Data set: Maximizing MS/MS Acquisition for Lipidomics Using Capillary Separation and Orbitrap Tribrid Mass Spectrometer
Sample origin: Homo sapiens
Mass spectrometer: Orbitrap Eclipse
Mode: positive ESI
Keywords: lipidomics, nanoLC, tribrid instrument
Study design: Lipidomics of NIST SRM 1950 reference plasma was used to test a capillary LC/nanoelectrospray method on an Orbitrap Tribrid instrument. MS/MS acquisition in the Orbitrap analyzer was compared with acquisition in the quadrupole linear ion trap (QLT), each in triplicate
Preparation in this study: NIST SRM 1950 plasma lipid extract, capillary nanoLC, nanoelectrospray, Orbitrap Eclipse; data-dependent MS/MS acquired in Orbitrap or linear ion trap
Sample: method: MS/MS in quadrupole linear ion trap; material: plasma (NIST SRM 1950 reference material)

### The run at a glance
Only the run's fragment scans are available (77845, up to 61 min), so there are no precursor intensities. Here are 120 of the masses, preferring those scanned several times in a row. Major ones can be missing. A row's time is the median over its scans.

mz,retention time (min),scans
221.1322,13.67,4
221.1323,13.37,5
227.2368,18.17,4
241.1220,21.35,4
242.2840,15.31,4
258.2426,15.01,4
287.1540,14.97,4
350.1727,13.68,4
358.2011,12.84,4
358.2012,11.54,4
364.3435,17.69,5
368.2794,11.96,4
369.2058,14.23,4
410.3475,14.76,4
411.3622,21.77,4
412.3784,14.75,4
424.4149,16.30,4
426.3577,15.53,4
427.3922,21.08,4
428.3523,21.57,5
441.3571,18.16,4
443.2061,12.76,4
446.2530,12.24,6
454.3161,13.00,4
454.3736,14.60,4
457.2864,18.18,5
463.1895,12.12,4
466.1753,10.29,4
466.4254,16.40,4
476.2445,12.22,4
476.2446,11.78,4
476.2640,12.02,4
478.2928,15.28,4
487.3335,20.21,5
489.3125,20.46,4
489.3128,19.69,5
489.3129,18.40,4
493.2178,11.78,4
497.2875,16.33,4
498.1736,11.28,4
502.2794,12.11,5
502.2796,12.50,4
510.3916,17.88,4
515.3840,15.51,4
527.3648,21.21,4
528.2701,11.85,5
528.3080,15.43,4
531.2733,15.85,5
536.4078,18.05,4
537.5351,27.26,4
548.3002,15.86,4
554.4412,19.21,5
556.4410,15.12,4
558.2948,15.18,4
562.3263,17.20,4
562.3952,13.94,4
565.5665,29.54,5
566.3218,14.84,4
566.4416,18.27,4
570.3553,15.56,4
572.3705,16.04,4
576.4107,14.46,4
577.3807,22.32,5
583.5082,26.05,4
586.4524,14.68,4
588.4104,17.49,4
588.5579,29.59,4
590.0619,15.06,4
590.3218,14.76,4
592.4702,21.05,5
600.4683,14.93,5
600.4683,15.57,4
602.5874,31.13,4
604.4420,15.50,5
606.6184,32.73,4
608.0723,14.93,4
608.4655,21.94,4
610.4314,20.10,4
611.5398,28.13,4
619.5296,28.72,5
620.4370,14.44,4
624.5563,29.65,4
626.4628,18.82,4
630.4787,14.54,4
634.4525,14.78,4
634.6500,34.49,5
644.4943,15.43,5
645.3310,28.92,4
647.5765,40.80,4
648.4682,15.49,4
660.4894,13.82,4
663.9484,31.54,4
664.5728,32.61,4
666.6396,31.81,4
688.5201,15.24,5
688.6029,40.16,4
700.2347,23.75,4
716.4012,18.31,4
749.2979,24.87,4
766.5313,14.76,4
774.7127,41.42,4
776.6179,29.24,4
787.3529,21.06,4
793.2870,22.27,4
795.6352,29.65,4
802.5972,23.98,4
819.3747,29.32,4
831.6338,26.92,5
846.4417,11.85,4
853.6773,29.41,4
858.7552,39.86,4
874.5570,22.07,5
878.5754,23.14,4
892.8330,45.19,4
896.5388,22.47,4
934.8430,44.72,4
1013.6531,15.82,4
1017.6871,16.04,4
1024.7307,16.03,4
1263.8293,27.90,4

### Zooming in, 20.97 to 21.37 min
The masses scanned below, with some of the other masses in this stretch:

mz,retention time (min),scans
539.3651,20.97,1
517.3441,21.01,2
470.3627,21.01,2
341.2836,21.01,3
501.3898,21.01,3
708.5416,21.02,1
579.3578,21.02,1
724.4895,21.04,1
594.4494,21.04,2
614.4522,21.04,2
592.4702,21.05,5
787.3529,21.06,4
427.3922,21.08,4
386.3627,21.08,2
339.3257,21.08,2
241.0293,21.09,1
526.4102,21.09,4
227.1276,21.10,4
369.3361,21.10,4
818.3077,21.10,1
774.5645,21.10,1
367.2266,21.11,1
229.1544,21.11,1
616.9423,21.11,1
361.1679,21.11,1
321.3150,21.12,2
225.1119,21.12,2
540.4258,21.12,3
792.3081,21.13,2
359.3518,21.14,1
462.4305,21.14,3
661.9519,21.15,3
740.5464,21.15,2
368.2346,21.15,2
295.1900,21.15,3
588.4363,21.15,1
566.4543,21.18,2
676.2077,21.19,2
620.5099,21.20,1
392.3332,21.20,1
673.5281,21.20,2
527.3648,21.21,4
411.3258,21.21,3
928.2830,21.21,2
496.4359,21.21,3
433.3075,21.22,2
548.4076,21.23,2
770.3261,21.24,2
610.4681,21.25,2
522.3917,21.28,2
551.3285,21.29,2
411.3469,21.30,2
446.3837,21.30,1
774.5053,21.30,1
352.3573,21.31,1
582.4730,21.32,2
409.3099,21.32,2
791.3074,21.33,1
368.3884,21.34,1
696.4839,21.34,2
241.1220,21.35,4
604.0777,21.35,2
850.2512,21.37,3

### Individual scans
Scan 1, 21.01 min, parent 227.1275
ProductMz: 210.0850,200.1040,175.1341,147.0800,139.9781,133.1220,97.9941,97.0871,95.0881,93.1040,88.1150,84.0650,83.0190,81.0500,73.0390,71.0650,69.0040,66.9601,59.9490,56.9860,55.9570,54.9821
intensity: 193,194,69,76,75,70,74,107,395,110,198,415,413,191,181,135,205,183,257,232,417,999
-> Ion formula C12H19O4+; adduct and structure open. This scan alone may not settle the call. Much of the strong signal is not assigned to this ion.

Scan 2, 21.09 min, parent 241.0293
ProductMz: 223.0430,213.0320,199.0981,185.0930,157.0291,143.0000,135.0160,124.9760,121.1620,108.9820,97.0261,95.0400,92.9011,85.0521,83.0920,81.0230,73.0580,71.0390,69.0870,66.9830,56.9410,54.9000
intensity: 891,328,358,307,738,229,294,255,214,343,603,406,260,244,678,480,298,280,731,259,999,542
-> No formula scored well. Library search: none.

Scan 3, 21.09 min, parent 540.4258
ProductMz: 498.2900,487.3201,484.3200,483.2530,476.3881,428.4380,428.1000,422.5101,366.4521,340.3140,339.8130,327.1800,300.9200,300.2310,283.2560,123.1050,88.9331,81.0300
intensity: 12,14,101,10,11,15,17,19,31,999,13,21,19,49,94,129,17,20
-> Tentative composition C31H58NO6+. Much of the strong signal is not assigned to this ion.

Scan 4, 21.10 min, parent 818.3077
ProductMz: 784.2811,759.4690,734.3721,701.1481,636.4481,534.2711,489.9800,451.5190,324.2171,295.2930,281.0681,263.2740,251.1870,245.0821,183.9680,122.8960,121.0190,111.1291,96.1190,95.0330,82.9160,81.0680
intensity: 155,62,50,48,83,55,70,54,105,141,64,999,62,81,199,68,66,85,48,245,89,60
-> Tentative composition C36H52NO20+.

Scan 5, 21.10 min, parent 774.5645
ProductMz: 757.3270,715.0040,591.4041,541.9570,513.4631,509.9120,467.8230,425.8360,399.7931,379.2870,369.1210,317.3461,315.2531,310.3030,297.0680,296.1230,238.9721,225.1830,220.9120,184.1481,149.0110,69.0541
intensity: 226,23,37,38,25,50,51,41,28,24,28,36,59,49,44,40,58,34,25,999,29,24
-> Tentative composition C42H81NO9P+. Much of the strong signal is not assigned to this ion.

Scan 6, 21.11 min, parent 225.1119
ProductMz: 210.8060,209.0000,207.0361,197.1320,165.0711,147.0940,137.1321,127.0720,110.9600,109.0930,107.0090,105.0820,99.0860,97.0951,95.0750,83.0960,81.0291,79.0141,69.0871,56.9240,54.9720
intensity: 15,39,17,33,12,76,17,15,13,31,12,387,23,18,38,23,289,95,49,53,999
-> Ion formula C12H17O4+; adduct and structure open. This scan alone may not settle the call.

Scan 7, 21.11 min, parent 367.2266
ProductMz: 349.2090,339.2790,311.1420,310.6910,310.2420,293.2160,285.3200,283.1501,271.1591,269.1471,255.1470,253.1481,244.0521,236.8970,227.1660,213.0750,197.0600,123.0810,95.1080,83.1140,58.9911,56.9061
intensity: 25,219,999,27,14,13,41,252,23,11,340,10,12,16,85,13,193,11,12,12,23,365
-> Ion formula C24H31O3+; adduct and structure open. This scan alone may not settle the call. Much of the strong signal is not assigned to this ion.

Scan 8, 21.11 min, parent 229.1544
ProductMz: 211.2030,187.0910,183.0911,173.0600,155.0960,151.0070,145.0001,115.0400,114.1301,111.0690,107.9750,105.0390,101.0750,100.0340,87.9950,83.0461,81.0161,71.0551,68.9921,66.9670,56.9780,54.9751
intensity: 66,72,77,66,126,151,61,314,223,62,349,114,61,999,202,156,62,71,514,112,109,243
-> Tentative composition C11H21N2O3+. This scan alone may not settle the call.

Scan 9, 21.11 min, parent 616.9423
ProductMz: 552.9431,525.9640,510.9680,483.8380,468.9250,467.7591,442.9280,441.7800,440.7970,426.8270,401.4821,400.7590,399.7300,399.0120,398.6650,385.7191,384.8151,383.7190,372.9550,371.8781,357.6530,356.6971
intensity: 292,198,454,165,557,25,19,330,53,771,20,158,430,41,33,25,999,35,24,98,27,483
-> Likely inorganic or metal-containing ion. Estimated probability 0.65.

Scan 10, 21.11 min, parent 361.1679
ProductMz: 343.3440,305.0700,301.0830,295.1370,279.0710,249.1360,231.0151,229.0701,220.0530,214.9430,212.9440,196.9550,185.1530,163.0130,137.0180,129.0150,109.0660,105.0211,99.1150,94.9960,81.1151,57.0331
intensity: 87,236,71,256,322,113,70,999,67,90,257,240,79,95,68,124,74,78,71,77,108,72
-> No formula scored well. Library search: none.

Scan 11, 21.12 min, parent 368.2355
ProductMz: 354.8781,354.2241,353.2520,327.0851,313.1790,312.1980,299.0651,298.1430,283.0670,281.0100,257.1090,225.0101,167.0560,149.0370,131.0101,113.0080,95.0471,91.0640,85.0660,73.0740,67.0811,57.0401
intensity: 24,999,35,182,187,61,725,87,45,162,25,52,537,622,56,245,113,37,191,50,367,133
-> Likely siloxane background ion. This scan alone may not settle the call. Estimated probability 0.91.

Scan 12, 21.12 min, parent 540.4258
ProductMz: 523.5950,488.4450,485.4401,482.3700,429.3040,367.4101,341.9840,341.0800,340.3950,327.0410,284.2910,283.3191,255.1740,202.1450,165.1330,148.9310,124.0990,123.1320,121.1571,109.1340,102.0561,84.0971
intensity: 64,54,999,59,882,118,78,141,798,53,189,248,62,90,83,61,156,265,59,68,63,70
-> Tentative composition C31H58NO6+. This scan alone may not settle the call. Much of the strong signal is not assigned to this ion.

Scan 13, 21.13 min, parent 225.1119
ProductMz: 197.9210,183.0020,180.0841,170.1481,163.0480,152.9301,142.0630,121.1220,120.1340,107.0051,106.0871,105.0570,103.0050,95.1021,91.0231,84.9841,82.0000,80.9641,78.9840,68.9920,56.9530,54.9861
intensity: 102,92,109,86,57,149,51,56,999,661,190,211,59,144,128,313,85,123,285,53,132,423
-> Ion formula C12H17O4+; adduct and structure open. This scan alone may not settle the call. Much of the strong signal is not assigned to this ion.

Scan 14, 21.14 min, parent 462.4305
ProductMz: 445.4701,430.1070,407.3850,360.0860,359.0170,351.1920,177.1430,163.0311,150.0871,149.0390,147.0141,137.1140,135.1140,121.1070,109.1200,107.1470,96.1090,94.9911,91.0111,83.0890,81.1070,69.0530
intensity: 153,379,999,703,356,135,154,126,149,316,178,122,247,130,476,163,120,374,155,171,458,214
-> Tentative composition C30H56NO2+. Much of the strong signal is not assigned to this ion.

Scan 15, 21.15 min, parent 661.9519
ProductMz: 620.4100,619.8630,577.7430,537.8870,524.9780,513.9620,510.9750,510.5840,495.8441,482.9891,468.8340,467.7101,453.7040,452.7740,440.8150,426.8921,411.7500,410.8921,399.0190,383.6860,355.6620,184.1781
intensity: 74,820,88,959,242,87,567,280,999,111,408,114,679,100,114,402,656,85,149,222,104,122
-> Likely inorganic or metal-containing ion. Estimated probability 0.65.

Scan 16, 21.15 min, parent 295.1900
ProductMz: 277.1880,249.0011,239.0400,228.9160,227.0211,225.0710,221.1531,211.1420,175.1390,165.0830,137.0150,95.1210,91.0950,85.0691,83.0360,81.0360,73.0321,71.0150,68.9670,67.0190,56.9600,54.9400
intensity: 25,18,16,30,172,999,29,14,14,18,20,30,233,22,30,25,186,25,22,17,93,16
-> Tentative composition C17H27O4+. Another ion of the same compound would help confirm this. Much of the strong signal is not assigned to this ion.

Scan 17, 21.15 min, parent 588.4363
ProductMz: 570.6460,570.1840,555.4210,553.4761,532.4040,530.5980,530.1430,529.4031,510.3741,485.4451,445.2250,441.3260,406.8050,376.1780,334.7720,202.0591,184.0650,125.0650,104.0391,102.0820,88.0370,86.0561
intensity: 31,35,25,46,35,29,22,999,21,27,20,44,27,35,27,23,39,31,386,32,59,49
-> Ion formula C30H64NNaO6P+; adduct and structure open. Another ion of the same compound would help confirm this.

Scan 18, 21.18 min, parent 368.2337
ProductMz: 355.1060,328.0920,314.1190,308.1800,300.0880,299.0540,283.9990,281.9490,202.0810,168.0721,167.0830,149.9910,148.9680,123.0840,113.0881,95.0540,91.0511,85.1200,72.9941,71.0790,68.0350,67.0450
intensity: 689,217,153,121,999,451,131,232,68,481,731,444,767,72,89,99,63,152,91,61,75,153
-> Likely siloxane background ion. This scan alone may not settle the call. Estimated probability 0.93.

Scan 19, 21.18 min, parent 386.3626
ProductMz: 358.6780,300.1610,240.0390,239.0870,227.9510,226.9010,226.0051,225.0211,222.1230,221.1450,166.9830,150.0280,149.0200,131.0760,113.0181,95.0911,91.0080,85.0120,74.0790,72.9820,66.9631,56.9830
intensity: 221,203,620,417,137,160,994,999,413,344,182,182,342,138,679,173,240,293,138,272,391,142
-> Ion formula C23H48NO3+; adduct and structure open. This scan alone may not settle the call. Much of the strong signal is not assigned to this ion.

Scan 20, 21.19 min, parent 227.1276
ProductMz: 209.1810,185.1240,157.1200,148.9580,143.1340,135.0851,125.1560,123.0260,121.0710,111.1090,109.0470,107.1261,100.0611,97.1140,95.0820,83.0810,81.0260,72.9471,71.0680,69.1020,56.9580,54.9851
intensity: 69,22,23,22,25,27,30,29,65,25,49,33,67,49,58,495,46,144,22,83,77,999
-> Ion formula C12H19O4+; adduct and structure open. This scan alone may not settle the call. Much of the strong signal is not assigned to this ion.

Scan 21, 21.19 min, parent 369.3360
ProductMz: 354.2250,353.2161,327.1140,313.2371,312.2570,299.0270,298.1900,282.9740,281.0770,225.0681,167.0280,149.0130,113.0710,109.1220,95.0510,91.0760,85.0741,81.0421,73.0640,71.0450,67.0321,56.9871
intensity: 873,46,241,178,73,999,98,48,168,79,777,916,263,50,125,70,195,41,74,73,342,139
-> Likely siloxane background ion. This scan alone may not settle the call. Estimated probability 0.93.

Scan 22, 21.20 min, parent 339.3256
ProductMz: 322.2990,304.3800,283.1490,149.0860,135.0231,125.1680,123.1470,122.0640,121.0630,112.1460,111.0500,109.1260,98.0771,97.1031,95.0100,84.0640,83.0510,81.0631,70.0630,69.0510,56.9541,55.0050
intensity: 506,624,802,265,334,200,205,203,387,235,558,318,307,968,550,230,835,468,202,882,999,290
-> Tentative composition C22H43O2+. This scan alone may not settle the call. Much of the strong signal is not assigned to this ion.

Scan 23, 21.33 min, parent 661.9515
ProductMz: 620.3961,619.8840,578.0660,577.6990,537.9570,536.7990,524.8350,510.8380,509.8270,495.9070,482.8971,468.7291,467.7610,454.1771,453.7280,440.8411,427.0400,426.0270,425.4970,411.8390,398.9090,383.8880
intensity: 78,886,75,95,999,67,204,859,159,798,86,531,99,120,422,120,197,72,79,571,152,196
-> Likely inorganic or metal-containing ion. Estimated probability 0.65.

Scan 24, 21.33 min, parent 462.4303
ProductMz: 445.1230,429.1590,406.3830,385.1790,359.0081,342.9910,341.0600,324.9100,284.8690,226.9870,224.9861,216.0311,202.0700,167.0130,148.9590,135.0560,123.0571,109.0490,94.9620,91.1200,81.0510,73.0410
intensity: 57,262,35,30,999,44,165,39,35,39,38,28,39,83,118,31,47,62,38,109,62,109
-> Tentative composition C30H56NO2+. This scan alone may not settle the call. Much of the strong signal is not assigned to this ion.

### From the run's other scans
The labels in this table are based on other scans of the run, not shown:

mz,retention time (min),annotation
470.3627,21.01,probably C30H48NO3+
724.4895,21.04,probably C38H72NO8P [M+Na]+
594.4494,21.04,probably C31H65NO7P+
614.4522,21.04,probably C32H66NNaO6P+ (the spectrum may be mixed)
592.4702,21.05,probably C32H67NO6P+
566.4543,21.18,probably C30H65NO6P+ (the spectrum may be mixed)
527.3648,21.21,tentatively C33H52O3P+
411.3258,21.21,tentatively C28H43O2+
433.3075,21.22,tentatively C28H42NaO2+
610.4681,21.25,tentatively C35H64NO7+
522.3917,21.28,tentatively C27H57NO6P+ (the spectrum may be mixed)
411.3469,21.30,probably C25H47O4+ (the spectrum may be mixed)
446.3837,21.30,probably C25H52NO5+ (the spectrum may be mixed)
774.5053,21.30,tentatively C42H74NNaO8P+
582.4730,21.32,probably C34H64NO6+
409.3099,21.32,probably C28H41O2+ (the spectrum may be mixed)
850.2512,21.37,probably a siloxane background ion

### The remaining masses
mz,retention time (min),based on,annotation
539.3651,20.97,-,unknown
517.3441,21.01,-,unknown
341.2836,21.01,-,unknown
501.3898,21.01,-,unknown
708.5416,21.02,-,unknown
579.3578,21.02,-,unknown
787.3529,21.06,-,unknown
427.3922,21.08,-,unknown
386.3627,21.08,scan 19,probably C23H48NO3+ (the spectrum may be mixed)
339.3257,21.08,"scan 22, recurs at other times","tentatively C22H43O2+ (the spectrum may be mixed) (perhaps background, or a peak's tail)"
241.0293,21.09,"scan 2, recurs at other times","unknown (perhaps background, or a peak's tail)"
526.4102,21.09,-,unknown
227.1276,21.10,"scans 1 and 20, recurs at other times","probably C12H19O4+ (the spectrum may be mixed) (perhaps background, or a peak's tail)"
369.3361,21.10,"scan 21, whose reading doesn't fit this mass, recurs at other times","unknown (perhaps background, or a peak's tail)"
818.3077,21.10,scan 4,tentatively C36H52NO20+
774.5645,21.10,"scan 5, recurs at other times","tentatively C42H81NO9P+ (the spectrum may be mixed) (perhaps background, or a peak's tail)"
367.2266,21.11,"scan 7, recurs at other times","probably C24H31O3+ (the spectrum may be mixed) (perhaps background, or a peak's tail)"
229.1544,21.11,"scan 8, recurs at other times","tentatively C11H21N2O3+ (perhaps background, or a peak's tail)"
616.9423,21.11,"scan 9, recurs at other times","probably an inorganic or metal-containing ion (perhaps background, or a peak's tail)"
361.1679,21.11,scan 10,unknown
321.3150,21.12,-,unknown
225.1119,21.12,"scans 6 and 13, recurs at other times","probably C12H17O4+ (perhaps background, or a peak's tail)"
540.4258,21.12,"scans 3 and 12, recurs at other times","tentatively C31H58NO6+ (the spectrum may be mixed) (perhaps background, or a peak's tail)"
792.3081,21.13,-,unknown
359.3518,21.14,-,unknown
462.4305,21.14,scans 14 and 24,tentatively C30H56NO2+ (the spectrum may be mixed)
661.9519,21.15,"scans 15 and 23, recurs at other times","probably an inorganic or metal-containing ion (perhaps background, or a peak's tail)"
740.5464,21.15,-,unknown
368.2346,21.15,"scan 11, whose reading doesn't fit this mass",unknown
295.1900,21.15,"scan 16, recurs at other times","tentatively C17H27O4+ (the spectrum may be mixed) (perhaps background, or a peak's tail)"
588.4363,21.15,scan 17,probably C30H64NNaO6P+
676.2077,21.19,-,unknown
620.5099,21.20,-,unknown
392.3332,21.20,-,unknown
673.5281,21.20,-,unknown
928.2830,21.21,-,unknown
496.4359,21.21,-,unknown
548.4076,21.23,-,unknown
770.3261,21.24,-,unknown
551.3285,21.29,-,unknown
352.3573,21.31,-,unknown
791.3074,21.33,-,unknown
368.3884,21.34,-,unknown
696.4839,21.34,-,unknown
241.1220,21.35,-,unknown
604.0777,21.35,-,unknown